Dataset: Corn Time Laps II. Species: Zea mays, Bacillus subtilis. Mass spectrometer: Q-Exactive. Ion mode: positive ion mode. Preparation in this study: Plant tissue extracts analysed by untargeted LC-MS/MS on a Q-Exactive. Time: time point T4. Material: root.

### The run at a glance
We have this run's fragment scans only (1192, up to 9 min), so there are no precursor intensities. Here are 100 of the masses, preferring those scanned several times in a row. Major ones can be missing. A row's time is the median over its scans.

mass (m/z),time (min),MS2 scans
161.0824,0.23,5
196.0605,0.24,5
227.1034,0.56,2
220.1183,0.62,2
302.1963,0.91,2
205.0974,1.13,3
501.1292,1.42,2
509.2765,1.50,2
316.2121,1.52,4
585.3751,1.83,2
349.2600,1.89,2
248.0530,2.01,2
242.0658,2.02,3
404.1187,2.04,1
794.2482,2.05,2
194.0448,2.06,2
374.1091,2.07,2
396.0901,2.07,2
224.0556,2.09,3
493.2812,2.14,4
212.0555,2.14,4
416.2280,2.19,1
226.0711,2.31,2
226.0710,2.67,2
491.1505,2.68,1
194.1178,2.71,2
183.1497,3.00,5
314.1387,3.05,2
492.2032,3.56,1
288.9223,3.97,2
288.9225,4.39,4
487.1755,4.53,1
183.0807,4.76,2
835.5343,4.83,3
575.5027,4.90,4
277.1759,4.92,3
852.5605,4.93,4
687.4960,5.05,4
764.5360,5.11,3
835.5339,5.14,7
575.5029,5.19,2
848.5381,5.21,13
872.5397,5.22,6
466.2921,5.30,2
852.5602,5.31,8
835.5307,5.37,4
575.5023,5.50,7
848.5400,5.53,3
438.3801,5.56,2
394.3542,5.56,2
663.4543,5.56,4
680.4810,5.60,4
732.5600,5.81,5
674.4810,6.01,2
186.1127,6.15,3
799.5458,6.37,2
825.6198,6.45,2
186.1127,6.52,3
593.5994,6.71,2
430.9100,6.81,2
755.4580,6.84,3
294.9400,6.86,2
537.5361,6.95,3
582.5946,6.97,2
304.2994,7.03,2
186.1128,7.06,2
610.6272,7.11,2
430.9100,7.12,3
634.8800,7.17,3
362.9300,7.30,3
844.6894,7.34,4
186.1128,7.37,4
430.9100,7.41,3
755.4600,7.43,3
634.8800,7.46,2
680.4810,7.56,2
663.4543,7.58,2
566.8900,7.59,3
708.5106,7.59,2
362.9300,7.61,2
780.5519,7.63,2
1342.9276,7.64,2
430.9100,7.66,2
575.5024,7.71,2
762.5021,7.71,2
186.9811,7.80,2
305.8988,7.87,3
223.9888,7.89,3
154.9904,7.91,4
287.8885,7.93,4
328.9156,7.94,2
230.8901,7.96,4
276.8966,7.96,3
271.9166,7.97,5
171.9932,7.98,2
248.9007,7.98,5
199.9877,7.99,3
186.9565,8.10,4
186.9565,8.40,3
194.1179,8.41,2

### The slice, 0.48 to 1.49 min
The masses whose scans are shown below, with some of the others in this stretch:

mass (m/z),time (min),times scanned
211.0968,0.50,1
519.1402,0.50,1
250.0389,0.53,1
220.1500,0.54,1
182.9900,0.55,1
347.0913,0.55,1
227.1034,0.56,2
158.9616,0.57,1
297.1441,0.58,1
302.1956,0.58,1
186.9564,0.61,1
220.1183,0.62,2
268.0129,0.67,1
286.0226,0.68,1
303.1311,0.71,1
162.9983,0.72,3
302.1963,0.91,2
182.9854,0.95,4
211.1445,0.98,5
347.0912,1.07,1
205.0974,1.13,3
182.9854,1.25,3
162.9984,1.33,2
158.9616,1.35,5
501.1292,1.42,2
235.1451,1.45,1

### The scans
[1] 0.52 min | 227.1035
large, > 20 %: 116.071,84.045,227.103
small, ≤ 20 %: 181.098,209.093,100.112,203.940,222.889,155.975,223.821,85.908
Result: [M+H]+ of C10H14N2O4; a weak lead is PyroGlu-Pro, O=C1CCC(C(=O)N2CCCC2C(=O)O)N1 or something close to it. Estimated probability 0.53. Likely class: Carboxylic acids and derivatives.
Peaks:
m/z 84.045 C4H6NO+
m/z 116.071 C5H10NO2+
m/z 181.098 C9H13N2O2+
m/z 209.093 C10H13N2O3+
m/z 227.103 precursor

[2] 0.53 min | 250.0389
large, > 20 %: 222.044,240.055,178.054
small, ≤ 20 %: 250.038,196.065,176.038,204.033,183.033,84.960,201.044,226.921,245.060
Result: Probably not a sample metabolite as such: calcium adduct ion, CaC10H12NO4+. Estimated probability 0.94.

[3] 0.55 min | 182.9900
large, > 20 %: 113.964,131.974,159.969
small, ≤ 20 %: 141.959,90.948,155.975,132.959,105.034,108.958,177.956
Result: Likely inorganic or metal-containing ion. Estimated probability 0.80.

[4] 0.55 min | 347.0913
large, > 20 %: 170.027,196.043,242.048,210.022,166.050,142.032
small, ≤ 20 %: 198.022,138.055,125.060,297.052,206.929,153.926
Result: Ion C13H19N2O7S+, likely [M+H]+ of C13H18N2O7S; structure open. Estimated probability 0.86.
Peaks:
m/z 125.060 C7H9O2+
m/z 138.055 C7H8NO2+
m/z 142.032 C6H8NOS+
m/z 166.050 C8H8NO3+
m/z 170.027 C7H8NO2S+
m/z 196.043 C9H10NO2S+
m/z 198.022 C8H8NO3S+
m/z 210.022 C9H8NO3S+
m/z 242.048 C10H12NO4S+

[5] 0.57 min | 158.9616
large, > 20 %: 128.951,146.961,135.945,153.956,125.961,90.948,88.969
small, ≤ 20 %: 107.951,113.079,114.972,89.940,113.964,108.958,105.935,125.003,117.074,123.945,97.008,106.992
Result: Likely salt cluster ion. Estimated probability 0.80.

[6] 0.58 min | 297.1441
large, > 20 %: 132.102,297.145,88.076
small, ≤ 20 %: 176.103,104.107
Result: Ion C14H21N2O5+, likely [M+H]+ of C14H20N2O5; structure open. This scan alone may not settle the call. Estimated probability 0.72.
Peaks:
m/z 88.076 C4H10NO+
m/z 132.102 C6H14NO2+
m/z 297.145 precursor

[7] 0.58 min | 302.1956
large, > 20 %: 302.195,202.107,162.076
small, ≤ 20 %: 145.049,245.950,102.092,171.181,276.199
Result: Likely CC1(C)CC(O)CC(C)(C)N1CCOC(=O)CCC(=O)O (C15H27NO5, [M+H]+). Estimated probability 0.72.
Peaks:
m/z 145.049 C6H9O4+ (*CCOC(=O)CCC(=O)O)
m/z 162.076 C6H12NO4+
m/z 202.107 C9H16NO4+
m/z 302.195 precursor
Structure candidates for C15H27NO5 [M+H]+, most likely first:
0.72 CC1(C)CC(O)CC(C)(C)N1CCOC(=O)CCC(=O)O
0.28 something else

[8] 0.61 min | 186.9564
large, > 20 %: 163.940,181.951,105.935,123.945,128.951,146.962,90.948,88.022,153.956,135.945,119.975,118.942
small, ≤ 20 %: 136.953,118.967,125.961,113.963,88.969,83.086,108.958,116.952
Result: Likely inorganic or metal-containing ion. Estimated probability 0.80.

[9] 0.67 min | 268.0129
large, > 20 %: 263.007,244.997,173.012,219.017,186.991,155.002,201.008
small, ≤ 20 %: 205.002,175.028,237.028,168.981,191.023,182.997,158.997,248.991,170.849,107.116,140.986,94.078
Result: Likely metal adduct ion. Estimated probability 0.83.

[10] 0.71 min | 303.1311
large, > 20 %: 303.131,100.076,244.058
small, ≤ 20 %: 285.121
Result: Tentative composition C14H20N2NaO4+. This scan alone may not settle the call. Estimated probability 0.69.
Peaks:
m/z 100.076 C5H10NO+
m/z 244.058 C11H11NNaO4+
m/z 285.121 C14H18N2NaO3+
m/z 303.131 precursor

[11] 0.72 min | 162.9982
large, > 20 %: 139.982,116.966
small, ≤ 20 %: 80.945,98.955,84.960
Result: Likely inorganic or metal-containing ion. Estimated probability 0.80.

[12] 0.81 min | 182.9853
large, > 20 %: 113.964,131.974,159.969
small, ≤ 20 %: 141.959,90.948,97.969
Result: Likely inorganic or metal-containing ion. Estimated probability 0.80.

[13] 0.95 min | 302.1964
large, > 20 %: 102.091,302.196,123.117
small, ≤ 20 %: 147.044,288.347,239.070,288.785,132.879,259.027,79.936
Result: [M+H]+ of C15H27NO5; best candidate, uncertain: CC1(C)CC(OC(=O)CCC(=O)O)CC(C)(C)N1CCO. Estimated probability 0.63.
Peaks:
m/z 102.091 C5H12NO+
m/z 123.117 C9H15+
m/z 147.044 C9H7O2+
m/z 302.196 precursor
Structure candidates for C15H27NO5 [M+H]+, most likely first:
0.63 CC1(C)CC(OC(=O)CCC(=O)O)CC(C)(C)N1CCO
0.05 CC1(C)CC(O)CC(C)(C)N1CCOC(=O)CCC(=O)O
0.04 CCON1C(C)(C)CC(OC(=O)CCC(=O)O)CC1(C)C
0.03 CC(O)N1C(C)(C)CC(OC(=O)CCC(=O)O)CC1(C)C
0.25 something else

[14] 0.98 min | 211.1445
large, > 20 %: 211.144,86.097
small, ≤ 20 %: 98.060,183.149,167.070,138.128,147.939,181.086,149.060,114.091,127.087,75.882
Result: [M+H]+ of C11H18N2O2; a weak lead is Cyclo(proline-leucine), CC(C)CC1NC(=O)C2CCCN2C1=O or something close to it. Estimated probability 0.54. Likely class: Carboxylic acids and derivatives.
Peaks:
m/z 86.097 C5H12N+
m/z 98.060 C5H8NO+
m/z 138.128 C9H16N+
m/z 183.149 C10H19N2O+
m/z 211.144 precursor

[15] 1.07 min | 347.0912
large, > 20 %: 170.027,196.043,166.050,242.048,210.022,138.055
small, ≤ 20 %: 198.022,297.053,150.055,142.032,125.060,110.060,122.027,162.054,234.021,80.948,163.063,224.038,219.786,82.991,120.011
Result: Ion C13H19N2O7S+, likely [M+H]+ of C13H18N2O7S; structure open. Estimated probability 0.86.
Peaks:
m/z 110.060 C6H8NO+
m/z 122.027 C3H8NO2S+
m/z 125.060 C7H9O2+
m/z 138.055 C7H8NO2+
m/z 142.032 C6H8NOS+
m/z 150.055 C8H8NO2+
m/z 166.050 C8H8NO3+
m/z 170.027 C7H8NO2S+
m/z 196.043 C9H10NO2S+
m/z 198.022 C8H8NO3S+
m/z 210.022 C9H8NO3S+
m/z 224.038 C10H10NO3S+
m/z 242.048 C10H12NO4S+
m/z 297.053 C12H13N2O5S+

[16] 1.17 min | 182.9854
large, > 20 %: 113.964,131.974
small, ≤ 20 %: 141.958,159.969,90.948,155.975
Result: Likely inorganic or metal-containing ion. Estimated probability 0.80.

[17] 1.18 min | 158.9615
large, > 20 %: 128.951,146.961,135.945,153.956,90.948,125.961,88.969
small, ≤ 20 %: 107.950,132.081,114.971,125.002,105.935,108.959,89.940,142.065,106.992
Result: Likely salt cluster ion. Estimated probability 0.80.

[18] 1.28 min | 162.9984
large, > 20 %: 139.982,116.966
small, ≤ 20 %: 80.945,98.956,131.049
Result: Likely inorganic or metal-containing ion. Estimated probability 0.80.

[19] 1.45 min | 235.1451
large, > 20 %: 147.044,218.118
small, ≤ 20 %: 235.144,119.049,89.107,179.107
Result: Likely Coumaroyl putrescin, NCCCCNC(=O)C=Cc1ccc(O)cc1 (C13H18N2O2, [M+H]+). Estimated probability 0.89. Likely class: Cinnamic acids and derivatives.
Peaks:
m/z 89.107 C4H13N2+ (*NCCCCN)
m/z 119.049 C8H7O+ (*C=Cc1ccc(O)cc1)
m/z 147.044 C9H7O2+ coumaroyl acylium
m/z 218.118 C13H16NO2+
m/z 235.144 precursor
Structure candidates for C13H18N2O2 [M+H]+, most likely first:
0.89 Coumaroyl putrescin, NCCCCNC(=O)C=Cc1ccc(O)cc1
0.11 something else

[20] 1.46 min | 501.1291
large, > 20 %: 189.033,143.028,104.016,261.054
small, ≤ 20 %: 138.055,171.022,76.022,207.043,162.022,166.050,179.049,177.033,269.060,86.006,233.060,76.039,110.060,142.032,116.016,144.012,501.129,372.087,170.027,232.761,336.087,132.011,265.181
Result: Tentative composition C19H25N4O10S+. Estimated probability 0.64.
Peaks:
m/z 76.022 C2H6NS+
m/z 86.006 C3H4NS+
m/z 104.016 C3H6NOS+
m/z 138.055 C7H8NO2+
m/z 143.028 C5H7N2OS+
m/z 162.022 C5H8NO3S+
m/z 166.050 C8H8NO3+
m/z 207.043 C6H11N2O4S+
m/z 501.129 precursor

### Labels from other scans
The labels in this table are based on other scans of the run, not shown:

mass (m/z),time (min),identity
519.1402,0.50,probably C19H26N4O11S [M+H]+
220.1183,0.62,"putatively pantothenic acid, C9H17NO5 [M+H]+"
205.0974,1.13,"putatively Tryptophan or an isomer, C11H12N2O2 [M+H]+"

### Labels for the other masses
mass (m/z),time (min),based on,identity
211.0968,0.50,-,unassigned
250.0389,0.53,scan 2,probably a calcium adduct ion
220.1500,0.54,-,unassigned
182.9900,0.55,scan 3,probably an inorganic or metal-containing ion
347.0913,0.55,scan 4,probably C13H18N2O7S [M+H]+
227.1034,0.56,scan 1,"tentatively PyroGlu-Pro or an isomer, C10H14N2O4 [M+H]+"
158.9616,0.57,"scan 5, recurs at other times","probably a salt cluster ion (perhaps background, or a peak's tail)"
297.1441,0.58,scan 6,probably C14H20N2O5 [M+H]+
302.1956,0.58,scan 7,"likely CC1(C)CC(O)CC(C)(C)N1CCOC(=O)CCC(=O)O, C15H27NO5 [M+H]+, usually a lab contaminant"
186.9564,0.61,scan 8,probably an inorganic or metal-containing ion
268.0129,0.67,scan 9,probably a metal adduct ion
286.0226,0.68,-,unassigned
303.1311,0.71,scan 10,tentatively C14H20N2NaO4+
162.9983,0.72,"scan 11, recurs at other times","probably an inorganic or metal-containing ion (perhaps background, or a peak's tail)"
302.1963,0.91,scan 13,"tentatively CC1(C)CC(OC(=O)CCC(=O)O)CC(C)(C)N1CCO, C15H27NO5 [M+H]+, usually a lab contaminant"
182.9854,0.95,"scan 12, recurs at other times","probably an inorganic or metal-containing ion (perhaps background, or a peak's tail)"
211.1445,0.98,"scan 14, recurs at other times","tentatively Cyclo(proline-leucine) or an isomer, C11H18N2O2 [M+H]+ (perhaps background, or a peak's tail)"
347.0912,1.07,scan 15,probably C13H18N2O7S [M+H]+
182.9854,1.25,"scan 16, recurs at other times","probably an inorganic or metal-containing ion (perhaps background, or a peak's tail)"
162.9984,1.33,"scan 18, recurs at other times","probably an inorganic or metal-containing ion (perhaps background, or a peak's tail)"
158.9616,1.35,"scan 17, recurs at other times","probably a salt cluster ion (perhaps background, or a peak's tail)"
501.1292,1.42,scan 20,tentatively C19H25N4O10S+
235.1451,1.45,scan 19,"likely Coumaroyl putrescin, C13H18N2O2 [M+H]+"